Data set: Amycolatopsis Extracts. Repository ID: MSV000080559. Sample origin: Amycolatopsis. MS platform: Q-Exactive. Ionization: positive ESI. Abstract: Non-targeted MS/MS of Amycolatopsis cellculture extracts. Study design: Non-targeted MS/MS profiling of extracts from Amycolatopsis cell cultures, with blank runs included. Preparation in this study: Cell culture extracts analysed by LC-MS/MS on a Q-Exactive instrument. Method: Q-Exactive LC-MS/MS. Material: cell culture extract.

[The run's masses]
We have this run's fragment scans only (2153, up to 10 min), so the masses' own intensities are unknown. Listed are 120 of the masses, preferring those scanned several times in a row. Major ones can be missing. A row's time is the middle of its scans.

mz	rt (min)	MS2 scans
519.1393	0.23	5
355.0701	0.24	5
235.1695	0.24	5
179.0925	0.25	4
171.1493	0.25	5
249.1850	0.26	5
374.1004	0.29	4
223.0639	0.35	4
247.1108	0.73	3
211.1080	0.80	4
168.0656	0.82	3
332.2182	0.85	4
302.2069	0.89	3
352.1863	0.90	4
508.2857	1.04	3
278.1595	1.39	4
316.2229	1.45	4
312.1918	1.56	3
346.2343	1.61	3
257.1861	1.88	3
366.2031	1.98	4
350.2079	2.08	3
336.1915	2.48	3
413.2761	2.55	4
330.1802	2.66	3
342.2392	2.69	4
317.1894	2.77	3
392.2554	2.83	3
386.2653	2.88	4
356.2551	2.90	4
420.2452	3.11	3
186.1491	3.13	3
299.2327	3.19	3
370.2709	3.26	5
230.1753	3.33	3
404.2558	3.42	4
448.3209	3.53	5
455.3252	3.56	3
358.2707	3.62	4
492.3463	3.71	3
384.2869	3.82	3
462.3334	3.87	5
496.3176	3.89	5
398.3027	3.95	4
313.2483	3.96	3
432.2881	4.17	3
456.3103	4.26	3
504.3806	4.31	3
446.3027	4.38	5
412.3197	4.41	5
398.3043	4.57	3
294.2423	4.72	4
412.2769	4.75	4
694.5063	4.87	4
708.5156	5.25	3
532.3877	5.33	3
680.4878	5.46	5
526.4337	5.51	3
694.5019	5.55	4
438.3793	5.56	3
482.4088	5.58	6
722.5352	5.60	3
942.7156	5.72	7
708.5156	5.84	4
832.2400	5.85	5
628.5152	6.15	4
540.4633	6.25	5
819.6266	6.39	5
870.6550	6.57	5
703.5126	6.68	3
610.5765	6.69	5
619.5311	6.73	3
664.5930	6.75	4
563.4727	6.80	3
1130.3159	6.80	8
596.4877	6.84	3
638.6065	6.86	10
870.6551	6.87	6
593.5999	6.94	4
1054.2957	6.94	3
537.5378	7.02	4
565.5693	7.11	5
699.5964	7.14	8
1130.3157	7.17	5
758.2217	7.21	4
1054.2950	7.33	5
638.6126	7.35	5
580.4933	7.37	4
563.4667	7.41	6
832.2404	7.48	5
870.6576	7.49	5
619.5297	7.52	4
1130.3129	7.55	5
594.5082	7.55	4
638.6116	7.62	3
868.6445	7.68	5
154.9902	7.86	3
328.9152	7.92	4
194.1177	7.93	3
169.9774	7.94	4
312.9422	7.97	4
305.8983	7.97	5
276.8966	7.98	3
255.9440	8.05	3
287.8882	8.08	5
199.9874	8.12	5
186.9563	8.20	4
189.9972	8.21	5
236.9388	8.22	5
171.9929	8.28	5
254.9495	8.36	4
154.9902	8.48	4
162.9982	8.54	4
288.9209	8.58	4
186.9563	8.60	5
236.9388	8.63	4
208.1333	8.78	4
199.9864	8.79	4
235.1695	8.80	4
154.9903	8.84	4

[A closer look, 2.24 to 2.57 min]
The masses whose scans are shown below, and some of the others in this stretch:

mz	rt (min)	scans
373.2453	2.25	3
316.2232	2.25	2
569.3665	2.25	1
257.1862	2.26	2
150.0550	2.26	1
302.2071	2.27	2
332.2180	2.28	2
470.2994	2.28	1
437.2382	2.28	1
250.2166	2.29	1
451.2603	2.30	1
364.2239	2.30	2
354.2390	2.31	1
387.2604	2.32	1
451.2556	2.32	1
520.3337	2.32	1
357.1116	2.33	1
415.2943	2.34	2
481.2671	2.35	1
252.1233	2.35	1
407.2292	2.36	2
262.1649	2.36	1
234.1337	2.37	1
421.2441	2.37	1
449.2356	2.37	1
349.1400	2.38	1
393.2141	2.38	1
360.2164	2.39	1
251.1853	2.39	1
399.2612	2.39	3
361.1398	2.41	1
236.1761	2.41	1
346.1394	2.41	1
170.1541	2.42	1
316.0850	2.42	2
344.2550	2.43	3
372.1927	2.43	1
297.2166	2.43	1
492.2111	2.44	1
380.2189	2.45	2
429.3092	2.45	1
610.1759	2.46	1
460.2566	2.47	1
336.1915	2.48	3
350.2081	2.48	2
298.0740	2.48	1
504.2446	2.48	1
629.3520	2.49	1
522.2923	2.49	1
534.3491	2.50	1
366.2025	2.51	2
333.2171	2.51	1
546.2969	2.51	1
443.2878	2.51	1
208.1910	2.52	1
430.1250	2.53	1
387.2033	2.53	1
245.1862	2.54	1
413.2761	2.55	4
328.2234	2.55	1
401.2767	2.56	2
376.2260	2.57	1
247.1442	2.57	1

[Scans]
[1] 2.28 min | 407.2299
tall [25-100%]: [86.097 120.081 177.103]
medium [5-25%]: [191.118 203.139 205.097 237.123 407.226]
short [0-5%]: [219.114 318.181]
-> Likely formula C20H30N4O5 ([M+H]+, ion C20H31N4O5+). Estimated probability 0.99. Likely class: Polypeptides.
Peaks:
86.097: C5H12N+
120.081: C8H10N+
177.103: C10H13N2O+
191.118: C11H15N2O+
203.139: C9H19N2O3+
205.097: C11H13N2O2+
219.114: C12H15N2O2+
237.123: C12H17N2O3+
318.181: C17H24N3O3+ (loss of C3H7NO2)
407.226: C20H31N4O5+ (precursor)

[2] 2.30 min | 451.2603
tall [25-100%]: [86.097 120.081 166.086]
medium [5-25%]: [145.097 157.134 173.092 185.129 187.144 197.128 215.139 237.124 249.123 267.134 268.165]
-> Small ions: 173.092 C7H13N2O3+, 157.134 C8H17N2O+, 145.097 C6H13N2O2+, 120.081 C8H10N+, 86.097 C5H12N+. Tentative formulas, best first: C27H35N2O4+, score 0.21.

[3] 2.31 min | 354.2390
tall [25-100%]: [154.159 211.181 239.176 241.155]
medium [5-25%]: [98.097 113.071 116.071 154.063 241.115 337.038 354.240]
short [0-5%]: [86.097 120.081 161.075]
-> Likely formula C18H31N3O4 ([M+H]+, ion C18H32N3O4+). Estimated probability 0.97. Likely class: Carboxylic acids and derivatives.
Peaks:
86.097: C5H12N+
98.097: C6H12N+
113.071: C5H9N2O+
116.071: C5H10NO2+
120.081: C8H10N+
154.063: C8H10O3+•
154.159: C10H20N+
211.181: C12H23N2O+
239.176: C13H23N2O2+
241.155: C12H21N2O3+
354.240: C18H32N3O4+ (precursor)

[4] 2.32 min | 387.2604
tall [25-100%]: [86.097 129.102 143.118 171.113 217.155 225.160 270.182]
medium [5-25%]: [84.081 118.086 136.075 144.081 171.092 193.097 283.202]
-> Likely formula C18H34N4O5 ([M+H]+, ion C18H35N4O5+). Estimated probability 1.00. Likely class: Polypeptides.
Ranked candidates for C18H34N4O5 [M+H]+:
CC(C)CC(NC(=O)CN)C(=O)NC(C(=O)NC(C(=O)O)C(C)C)C(C)C (in silico) 0.05
CCC(C)C(NC(=O)CN)C(=O)NC(C(=O)NC(C(=O)O)C(C)C)C(C)C (in silico) 0.05
not listed 0.90
Peaks:
84.081: C5H10N+
86.097: C5H12N+
118.086: C5H12NO2+
129.102: C6H13N2O+
136.075: C8H10NO+
143.118: C7H15N2O+
144.081: C10H10N+
171.092: C11H11N2+
171.113: C8H15N2O2+
193.097: C10H13N2O2+
217.155: C10H21N2O3+
225.160: C12H21N2O2+
270.182: C13H24N3O3+
283.202: C15H27N2O3+

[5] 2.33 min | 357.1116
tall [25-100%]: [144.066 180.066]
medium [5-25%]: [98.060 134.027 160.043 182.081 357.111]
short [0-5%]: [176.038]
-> Likely formula C15H20N2O6S ([M+H]+, ion C15H21N2O6S+). Estimated probability 0.75.
Ranked candidates for C15H20N2O6S [M+H]+:
CCC1C(=O)N2C(C(=O)O)=C(SCCNC(=O)COC(C)=O)CC12 (in silico) 0.10
not listed 0.90
Peaks:
98.060: C5H8NO+
134.027: C4H8NO2S+
144.066: C6H10NO3+
160.043: C6H10NO2S+
176.038: C6H10NO3S+
180.066: C9H10NO3+
182.081: C9H12NO3+
357.111: C15H21N2O6S+ (precursor)

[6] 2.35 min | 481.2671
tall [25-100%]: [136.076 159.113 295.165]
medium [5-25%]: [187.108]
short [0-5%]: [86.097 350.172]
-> Likely formula C23H36N4O7 ([M+H]+, ion C23H37N4O7+). Estimated probability 0.99.
Peaks:
86.097: C5H12N+
136.076: C8H10NO+
159.113: C7H15N2O2+
187.108: C8H15N2O3+
295.165: C15H23N2O4+
350.172: C17H24N3O5+

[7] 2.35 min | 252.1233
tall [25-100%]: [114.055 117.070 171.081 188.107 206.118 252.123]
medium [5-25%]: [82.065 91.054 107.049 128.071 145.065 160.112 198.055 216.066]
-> Likely formula C13H17NO4 ([M+H]+, ion C13H18NO4+). Estimated probability 0.84. Likely class: Carboxylic acids and derivatives.
Ranked candidates for C13H17NO4 [M+H]+:
2-amino-4-(2-phenylethyl)pentanedioic acid, NC(CC(CCc1ccccc1)C(=O)O)C(=O)O 0.06
NC(CCCC1OC(=O)C2=C1CCC=C2)C(=O)O (in silico) 0.05
not listed 0.89
Peaks:
82.065: C5H8N+
91.054: C7H7+
107.049: C7H7O+
114.055: C5H8NO2+
117.070: C9H9+
128.071: C6H10NO2+
145.065: C10H9O+
160.112: C11H14N+ (loss of C2H4O4)
171.081: C12H11O+
188.107: C12H14NO+ (loss of CH2O2 + H2O)
206.118: C12H16NO2+ (loss of CH2O2)
252.123: C13H18NO4+ (precursor)

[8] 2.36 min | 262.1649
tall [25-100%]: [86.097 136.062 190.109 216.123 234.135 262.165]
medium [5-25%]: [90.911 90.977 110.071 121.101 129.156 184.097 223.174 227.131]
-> Ion formula probably C12H24NO5+. A better scan would help confirm this.

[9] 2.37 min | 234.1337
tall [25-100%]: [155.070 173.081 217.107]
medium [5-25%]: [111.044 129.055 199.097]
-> The ion is C10H20NO5+. Estimated probability 1.00.
Peaks:
111.044: C6H7O2+
129.055: C6H9O3+
155.070: C8H11O3+
173.081: C8H13O4+ (loss of C2H7NO)
199.097: C10H15O4+ (loss of H2O + NH3)
217.107: C10H17O5+ (loss of NH3)

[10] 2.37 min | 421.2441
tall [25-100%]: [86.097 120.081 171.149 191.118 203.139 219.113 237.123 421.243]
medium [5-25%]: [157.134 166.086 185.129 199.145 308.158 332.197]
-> Likely formula C21H32N4O5 ([M+H]+, ion C21H33N4O5+). Estimated probability 0.98. Likely class: Polypeptides.
Peaks:
86.097: C5H12N+
120.081: C8H10N+
157.134: C8H17N2O+
166.086: C9H12NO2+
171.149: C9H19N2O+
185.129: C9H17N2O2+
191.118: C11H15N2O+
199.145: C10H19N2O2+
203.139: C9H19N2O3+
219.113: C12H15N2O2+
237.123: C12H17N2O3+
332.197: C18H26N3O3+ (loss of C3H7NO2)
421.243: C21H33N4O5+ (precursor)

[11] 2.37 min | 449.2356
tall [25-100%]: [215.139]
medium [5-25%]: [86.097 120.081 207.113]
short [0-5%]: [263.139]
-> Ion formula probably C20H34N4NaO6+. This ion alone may not settle the call. Estimated probability 0.52.
Peaks:
86.097: C5H12N+
120.081: C8H10N+
207.113: C11H15N2O2+
215.139: C10H19N2O3+
263.139: C14H19N2O3+

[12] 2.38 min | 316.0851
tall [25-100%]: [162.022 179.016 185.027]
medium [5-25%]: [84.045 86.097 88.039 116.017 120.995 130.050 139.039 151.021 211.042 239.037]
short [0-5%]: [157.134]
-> Likely formula C13H17NO6S ([M+H]+, ion C13H18NO6S+). Estimated probability 0.99. Likely class: Carboxylic acids and derivatives.
Peaks:
84.045: C4H6NO+
86.097: C5H12N+
88.039: C3H6NO2+
116.017: C4H6NOS+
120.995: C3H5O3S+
130.050: C5H8NO3+
139.039: C7H7O3+
151.021: C8H7OS+
162.022: C5H8NO3S+
179.016: C9H7O2S+
185.027: C8H9O3S+
211.042: C10H11O3S+
239.037: C11H11O4S+ (loss of C2H7NO2)

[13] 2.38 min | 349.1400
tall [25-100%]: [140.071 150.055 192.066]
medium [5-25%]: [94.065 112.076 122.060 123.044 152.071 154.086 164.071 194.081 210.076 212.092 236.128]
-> The ion is C17H21N2O6+. Estimated probability 0.97.
Peaks:
94.065: C6H8N+
112.076: C6H10NO+
122.060: C7H8NO+
123.044: C7H7O2+
140.071: C7H10NO2+
150.055: C8H8NO2+
152.071: C8H10NO2+
154.086: C8H12NO2+
164.071: C9H10NO2+
192.066: C10H10NO3+
194.081: C10H12NO3+
210.076: C10H12NO4+
212.092: C10H14NO4+
236.128: C13H18NO3+

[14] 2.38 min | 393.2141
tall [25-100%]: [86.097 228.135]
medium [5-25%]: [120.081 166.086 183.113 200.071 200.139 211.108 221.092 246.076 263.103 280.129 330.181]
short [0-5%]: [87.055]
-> Tentatively Leu-Asn-Phe, CC(C)CC(N)C(=O)NC(CC(N)=O)C(=O)NC(Cc1ccccc1)C(=O)O or a related isomer (C19H28N4O5, [M+H]+). Estimated probability 0.52. Likely class: Polypeptides.
Ranked candidates for C19H28N4O5 [M+H]+:
Leu-Asn-Phe, CC(C)CC(N)C(=O)NC(CC(N)=O)C(=O)NC(Cc1ccccc1)C(=O)O 0.30
Ile-Asn-Phe, CCC(C)C(N)C(=O)NC(CC(N)=O)C(=O)NC(Cc1ccccc1)C(=O)O 0.10
not listed 0.60
Peaks:
86.097: C5H12N+
87.055: C3H7N2O+
120.081: C8H10N+
166.086: C9H12NO2+
183.113: C9H15N2O2+
200.071: C12H10NO2+
200.139: C9H18N3O2+
211.108: C10H15N2O3+
221.092: C11H13N2O3+
228.135: C10H18N3O3+
246.076: C13H12NO4+
263.103: C13H15N2O4+
280.129: C13H18N3O4+
330.181: C18H24N3O3+ (loss of CH5NO2)

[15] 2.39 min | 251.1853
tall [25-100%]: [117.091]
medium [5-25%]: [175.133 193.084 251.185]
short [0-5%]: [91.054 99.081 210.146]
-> Likely formula C12H26O5 ([M+H]+, ion C12H27O5+). Estimated probability 0.98. Likely class: Organooxygen compounds.
Ranked candidates for C12H26O5 [M+H]+:
CC(O)COCC(C)OC(C)COCC(C)O 0.29
Tetrapropylene glycol, CC(O)COC(C)COC(C)COC(C)CO 0.18
CC(O)COC(C)COCC(C)OCC(C)O 0.17
1-[2-[2-(2-hydroxypropoxy)propoxy]propoxy]propan-2-ol, CC(O)COCC(C)OCC(C)OCC(C)O 0.09
3-[3-[3-(3-hydroxypropoxy)propoxy]propoxy]propan-1-ol, OCCCOCCCOCCCOCCCO 0.09
not listed 0.18
Peaks:
91.054: C7H7+
99.081: C6H11O+
117.091: C6H13O2+
175.133: C9H19O3+ (loss of C3H8O2)
251.185: C12H27O5+ (precursor)

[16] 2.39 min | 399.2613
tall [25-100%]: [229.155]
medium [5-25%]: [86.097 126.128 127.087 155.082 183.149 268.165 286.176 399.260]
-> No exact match. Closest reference: diprotin A, CCC(C)C(N)C(=O)N1CCCC1C(=O)NC(C(=O)O)C(C)CC ([M+H]+ 342.2387), shifted by +57.0215 (+C2H3NO). That gives C19H34N4O5 ([M+H]+). The formula is firmer than the structure.
Peaks:
86.097: C5H12N+
127.087: C6H11N2O+
155.082: C7H11N2O2+
183.149: C10H19N2O+
229.155: C11H21N2O3+
268.165: C13H22N3O3+
286.176: C13H24N3O4+
399.260: C19H35N4O5+ (precursor)

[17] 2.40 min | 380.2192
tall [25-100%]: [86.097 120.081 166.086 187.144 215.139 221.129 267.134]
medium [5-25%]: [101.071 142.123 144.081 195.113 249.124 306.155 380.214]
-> Likely formula C19H29N3O5 ([M+H]+, ion C19H30N3O5+). Estimated probability 0.97. Likely class: Polypeptides.
Ranked candidates for C19H29N3O5 [M+H]+:
Thr-Phe-Ile, CCC(C)C(NC(=O)C(Cc1ccccc1)NC(=O)C(N)C(C)O)C(=O)O 0.16
Thr-Phe-Leu, CC(C)CC(NC(=O)C(Cc1ccccc1)NC(=O)C(N)C(C)O)C(=O)O 0.05
not listed 0.79
Peaks:
86.097: C5H12N+
101.071: C4H9N2O+
120.081: C8H10N+
142.123: C8H16NO+
144.081: C10H10N+
166.086: C9H12NO2+
187.144: C9H19N2O2+
195.113: C10H15N2O2+
215.139: C10H19N2O3+
221.129: C12H17N2O2+
249.124: C13H17N2O3+
267.134: C13H19N2O4+
380.214: C19H30N3O5+ (precursor)

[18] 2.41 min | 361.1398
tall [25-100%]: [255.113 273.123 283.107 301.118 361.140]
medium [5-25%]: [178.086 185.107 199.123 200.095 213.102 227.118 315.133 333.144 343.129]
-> Likely formula C18H20N2O6 ([M+H]+, ion C18H21N2O6+). Estimated probability 0.97.
Ranked candidates for C18H20N2O6 [M+H]+:
CC1=C(CCC(=O)O)C(=Cc2[nH]c(C=O)c(C)c2CCC(=O)O)NC1=O (in silico) 0.09
Cc1c(-c2[nH]c(C=O)c(CCC(=O)O)c2C)[nH]c(C=O)c1CCC(=O)O (in silico) 0.03
Cc1c(C=O)[nH]c(-c2[nH]c(C=O)c(C)c2CCC(=O)O)c1CCC(=O)O (in silico) 0.03
not listed 0.85
Peaks:
178.086: C10H12NO2+
185.107: C12H13N2+
199.123: C13H15N2+
213.102: C13H13N2O+
227.118: C14H15N2O+
255.113: C15H15N2O2+
273.123: C15H17N2O3+ (loss of C3H4O3)
283.107: C16H15N2O3+ (loss of C2H6O3)
301.118: C16H17N2O4+ (loss of C2H4O2)
315.133: C17H19N2O4+ (loss of CH2O2)
333.144: C17H21N2O5+ (loss of CO)
343.129: C18H19N2O5+ (loss of H2O)
361.140: C18H21N2O6+ (precursor)

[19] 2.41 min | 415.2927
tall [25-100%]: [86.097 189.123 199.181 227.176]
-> Likely formula C20H38N4O5 ([M+H]+, ion C20H39N4O5+). Estimated probability 0.98. Likely class: Polypeptides.
Peaks:
86.097: C5H12N+
189.123: C8H17N2O3+
199.181: C11H23N2O+
227.176: C12H23N2O2+

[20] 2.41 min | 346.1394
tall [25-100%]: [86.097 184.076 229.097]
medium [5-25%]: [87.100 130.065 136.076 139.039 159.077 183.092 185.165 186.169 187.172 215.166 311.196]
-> Tentative formulas, best first: C17H20N3O5+, score 0.81. Top candidate: [M+H]+ of C17H19N3O5. If C17H20N3O5+: assigned ions: 229.097 C13H13N2O2+, 184.076 C12H10NO+, 183.092 C12H11N2+, 159.077 C6H11N2O3+, 139.039 C7H7O3+, 136.076 C8H10NO+, 130.065 C9H8N+, 86.097 C5H12N+.

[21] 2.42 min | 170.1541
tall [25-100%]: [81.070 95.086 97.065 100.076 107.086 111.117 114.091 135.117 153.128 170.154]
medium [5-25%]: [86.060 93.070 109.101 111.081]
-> The ion is C10H20NO+. Estimated probability 1.00.
Peaks:
81.070: C6H9+ (loss of C4H11NO)
86.060: C4H8NO+ (loss of C6H12)
93.070: C7H9+
95.086: C7H11+ (loss of C3H9NO)
97.065: C6H9O+ (loss of C4H11N)
100.076: C5H10NO+ (loss of C5H10)
107.086: C8H11+
109.101: C8H13+ (loss of C2H7NO)
111.081: C7H11O+ (loss of C3H9N)
111.117: C8H15+ (loss of C2H5NO)
114.091: C6H12NO+ (loss of C4H8)
135.117: C10H15+ (loss of H2O + NH3)
153.128: C10H17O+ (loss of NH3)
170.154: C10H20NO+ (precursor)

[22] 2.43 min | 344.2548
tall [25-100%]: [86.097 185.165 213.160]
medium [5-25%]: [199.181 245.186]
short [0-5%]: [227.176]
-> Tentatively Val-Leu-Ile, CCC(C)C(NC(=O)C(CC(C)C)NC(=O)C(N)C(C)C)C(=O)O or a related isomer (C17H33N3O4, [M+H]+). Estimated probability 0.51. Likely class: Polypeptides.
Peaks:
86.097: C5H12N+
185.165: C10H21N2O+
199.181: C11H23N2O+
213.160: C11H21N2O2+
227.176: C12H23N2O2+
245.186: C12H25N2O3+ (loss of C5H9NO)

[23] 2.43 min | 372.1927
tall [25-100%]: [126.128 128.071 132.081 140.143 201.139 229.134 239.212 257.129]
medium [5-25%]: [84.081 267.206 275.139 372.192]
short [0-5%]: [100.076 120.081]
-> Likely formula C20H25N3O4 ([M+H]+, ion C20H26N3O4+). Estimated probability 0.93. Likely class: Carboxylic acids and derivatives.
Peaks:
84.081: C5H10N+
100.076: C5H10NO+
120.081: C8H10N+
126.128: C8H16N+
128.071: C6H10NO2+
132.081: C9H10N+
140.143: C9H18N+
201.139: C13H17N2+
229.134: C14H17N2O+
257.129: C15H17N2O2+
275.139: C15H19N2O3+ (loss of C5H7NO)
372.192: C20H26N3O4+ (precursor)

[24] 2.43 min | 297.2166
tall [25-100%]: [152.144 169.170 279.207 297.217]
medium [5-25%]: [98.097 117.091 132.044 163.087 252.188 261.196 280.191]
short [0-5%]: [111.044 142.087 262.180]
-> The ion is C16H29N2O3+. Estimated probability 0.98.
Ranked candidates for C16H28N2O3 [M+H]+:
O=C(O)CCCCC(=O)NCC1CCCN2CCCCC12 0.10
not listed 0.90
Peaks:
98.097: C6H12N+
111.044: C6H7O2+
117.091: C6H13O2+
132.044: C8H6NO+
142.087: C7H12NO2+
152.144: C10H18N+
163.087: C9H11N2O+
169.170: C10H21N2+
261.196: C16H25N2O+ (loss of 2 H2O)
262.180: C16H24NO2+ (loss of H2O + NH3)
279.207: C16H27N2O2+ (loss of H2O)
280.191: C16H26NO3+ (loss of NH3)
297.217: C16H29N2O3+ (precursor)

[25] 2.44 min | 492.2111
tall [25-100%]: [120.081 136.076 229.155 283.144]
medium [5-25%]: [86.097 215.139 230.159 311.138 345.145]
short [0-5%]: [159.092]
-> Tentatively Tyr-Phe-Tyr, NC(Cc1ccc(O)cc1)C(=O)NC(Cc1ccccc1)C(=O)NC(Cc1ccc(O)cc1)C(=O)O or a related isomer (C27H29N3O6, [M+H]+). Estimated probability 0.52. Likely class: Polypeptides.
Ranked candidates for C27H29N3O6 [M+H]+:
Tyr-Phe-Tyr, NC(Cc1ccc(O)cc1)C(=O)NC(Cc1ccccc1)C(=O)NC(Cc1ccc(O)cc1)C(=O)O 0.27
Phe-Tyr-Tyr, NC(Cc1ccccc1)C(=O)NC(Cc1ccc(O)cc1)C(=O)NC(Cc1ccc(O)cc1)C(=O)O 0.09
not listed 0.64
Peaks:
86.097: C5H12N+
120.081: C8H10N+
136.076: C8H10NO+
159.092: C10H11N2+
215.139: C10H19N2O3+
229.155: C11H21N2O3+
283.144: C17H19N2O2+
311.138: C18H19N2O3+
345.145: C18H21N2O5+

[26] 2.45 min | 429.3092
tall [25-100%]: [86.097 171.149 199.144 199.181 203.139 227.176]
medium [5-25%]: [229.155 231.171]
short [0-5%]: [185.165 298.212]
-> Likely formula C21H40N4O5 ([M+H]+, ion C21H41N4O5+). Estimated probability 0.90.
Peaks:
86.097: C5H12N+
171.149: C9H19N2O+
185.165: C10H21N2O+
199.144: C10H19N2O2+
199.181: C11H23N2O+
203.139: C9H19N2O3+
227.176: C12H23N2O2+
229.155: C11H21N2O3+
231.171: C11H23N2O3+
298.212: C15H28N3O3+

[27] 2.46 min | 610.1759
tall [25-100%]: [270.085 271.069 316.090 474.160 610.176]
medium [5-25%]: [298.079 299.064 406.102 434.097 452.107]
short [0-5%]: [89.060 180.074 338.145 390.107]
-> Ion formula probably C26H29N5NaO11+. This ion alone may not settle the call. Estimated probability 0.75.
Peaks:
89.060: C4H9O2+
180.074: C6H11N3NaO2+
610.176: C26H29N5NaO11+ (precursor)

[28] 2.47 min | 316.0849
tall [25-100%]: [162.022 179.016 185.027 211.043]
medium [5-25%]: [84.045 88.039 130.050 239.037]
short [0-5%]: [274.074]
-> Likely formula C13H17NO6S ([M+H]+, ion C13H18NO6S+). Estimated probability 0.99. Likely class: Carboxylic acids and derivatives.
Peaks:
84.045: C4H6NO+
88.039: C3H6NO2+
130.050: C5H8NO3+
162.022: C5H8NO3S+
179.016: C9H7O2S+
185.027: C8H9O3S+
211.043: C10H11O3S+
239.037: C11H11O4S+ (loss of C2H7NO2)
274.074: C11H16NO5S+ (loss of C2H2O)

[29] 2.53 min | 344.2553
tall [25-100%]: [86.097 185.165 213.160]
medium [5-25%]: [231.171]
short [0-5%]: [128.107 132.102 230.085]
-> Tentatively Val-Leu-Ile, CCC(C)C(NC(=O)C(CC(C)C)NC(=O)C(N)C(C)C)C(=O)O or a related isomer (C17H33N3O4, [M+H]+). Estimated probability 0.51.
Peaks:
86.097: C5H12N+
128.107: C7H14NO+
132.102: C6H14NO2+
185.165: C10H21N2O+
213.160: C11H21N2O2+
231.171: C11H23N2O3+

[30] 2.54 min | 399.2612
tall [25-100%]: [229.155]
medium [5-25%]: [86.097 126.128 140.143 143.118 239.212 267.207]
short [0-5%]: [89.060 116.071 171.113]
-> Likely formula C19H34N4O5 ([M+H]+, ion C19H35N4O5+). Estimated probability 0.94. Likely class: Polypeptides.
Peaks:
86.097: C5H12N+
116.071: C5H10NO2+
126.128: C8H16N+
140.143: C9H18N+
143.118: C7H15N2O+
171.113: C8H15N2O2+
229.155: C11H21N2O3+
239.212: C14H27N2O+
267.207: C15H27N2O2+

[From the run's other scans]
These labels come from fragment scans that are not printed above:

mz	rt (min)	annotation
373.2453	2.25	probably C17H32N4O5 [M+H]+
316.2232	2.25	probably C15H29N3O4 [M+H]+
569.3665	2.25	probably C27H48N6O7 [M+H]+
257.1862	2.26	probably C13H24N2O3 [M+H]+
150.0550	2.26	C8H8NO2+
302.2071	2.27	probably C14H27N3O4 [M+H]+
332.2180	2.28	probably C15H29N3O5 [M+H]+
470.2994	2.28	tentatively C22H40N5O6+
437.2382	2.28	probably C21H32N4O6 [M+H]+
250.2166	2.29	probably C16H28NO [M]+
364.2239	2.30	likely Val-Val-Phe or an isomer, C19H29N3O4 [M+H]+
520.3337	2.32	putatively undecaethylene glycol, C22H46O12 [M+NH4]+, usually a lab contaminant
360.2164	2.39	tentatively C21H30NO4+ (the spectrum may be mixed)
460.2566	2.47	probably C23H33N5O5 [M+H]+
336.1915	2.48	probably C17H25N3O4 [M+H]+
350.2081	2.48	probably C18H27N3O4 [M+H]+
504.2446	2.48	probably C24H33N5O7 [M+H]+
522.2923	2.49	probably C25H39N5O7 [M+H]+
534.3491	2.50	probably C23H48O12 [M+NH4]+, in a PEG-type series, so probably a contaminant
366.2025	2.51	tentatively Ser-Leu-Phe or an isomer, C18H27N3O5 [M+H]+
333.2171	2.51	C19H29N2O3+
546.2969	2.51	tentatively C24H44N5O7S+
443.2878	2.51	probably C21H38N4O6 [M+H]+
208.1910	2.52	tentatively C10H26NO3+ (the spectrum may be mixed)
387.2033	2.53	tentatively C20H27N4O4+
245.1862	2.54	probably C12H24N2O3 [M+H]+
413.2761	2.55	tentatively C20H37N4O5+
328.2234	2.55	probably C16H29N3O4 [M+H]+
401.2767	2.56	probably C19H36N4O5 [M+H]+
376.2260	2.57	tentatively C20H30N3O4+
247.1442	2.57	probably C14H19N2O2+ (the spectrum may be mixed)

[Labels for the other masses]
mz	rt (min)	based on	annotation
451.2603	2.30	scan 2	unknown
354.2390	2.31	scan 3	probably C18H31N3O4 [M+H]+
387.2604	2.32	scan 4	probably C18H34N4O5 [M+H]+
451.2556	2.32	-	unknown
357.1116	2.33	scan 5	probably C15H20N2O6S [M+H]+
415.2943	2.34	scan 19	probably C20H38N4O5 [M+H]+
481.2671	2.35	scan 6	probably C23H36N4O7 [M+H]+
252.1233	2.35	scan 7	probably C13H17NO4 [M+H]+
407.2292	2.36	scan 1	probably C20H30N4O5 [M+H]+
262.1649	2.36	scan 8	tentatively C12H24NO5+
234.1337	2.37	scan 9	C10H20NO5+
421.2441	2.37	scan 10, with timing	probably C21H32N4O5 [M+H]+, though it may just be [M+Na]+ of the molecule that gives 399.2612 (C19H34N4O5)
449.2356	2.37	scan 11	tentatively C20H34N4NaO6+
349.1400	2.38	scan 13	C17H21N2O6+
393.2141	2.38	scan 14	tentatively Leu-Asn-Phe or an isomer, C19H28N4O5 [M+H]+
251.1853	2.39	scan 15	probably C12H26O5 [M+H]+
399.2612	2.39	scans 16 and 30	probably C19H34N4O5 [M+H]+
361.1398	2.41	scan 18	probably C18H20N2O6 [M+H]+
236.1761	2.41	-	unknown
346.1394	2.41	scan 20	unknown
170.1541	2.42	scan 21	C10H20NO+
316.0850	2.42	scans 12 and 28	probably C13H17NO6S [M+H]+
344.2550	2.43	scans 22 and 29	tentatively Val-Leu-Ile or an isomer, C17H33N3O4 [M+H]+
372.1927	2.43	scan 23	probably C20H25N3O4 [M+H]+
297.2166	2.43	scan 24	C16H29N2O3+
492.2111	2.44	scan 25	tentatively Tyr-Phe-Tyr or an isomer, C27H29N3O6 [M+H]+
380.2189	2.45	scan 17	probably C19H29N3O5 [M+H]+
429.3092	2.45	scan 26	probably C21H40N4O5 [M+H]+
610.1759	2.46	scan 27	tentatively C26H29N5NaO11+
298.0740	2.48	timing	probably [M+H-H2O]+ of the molecule that gives 316.0850 (C13H17NO6S)
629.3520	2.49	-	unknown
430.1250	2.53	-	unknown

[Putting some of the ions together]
- At 2.42 min, 2 masses probably come from one molecule, C13H17NO6S: 316.0850 [M+H]+ and 298.0740 [M+H-H2O]+.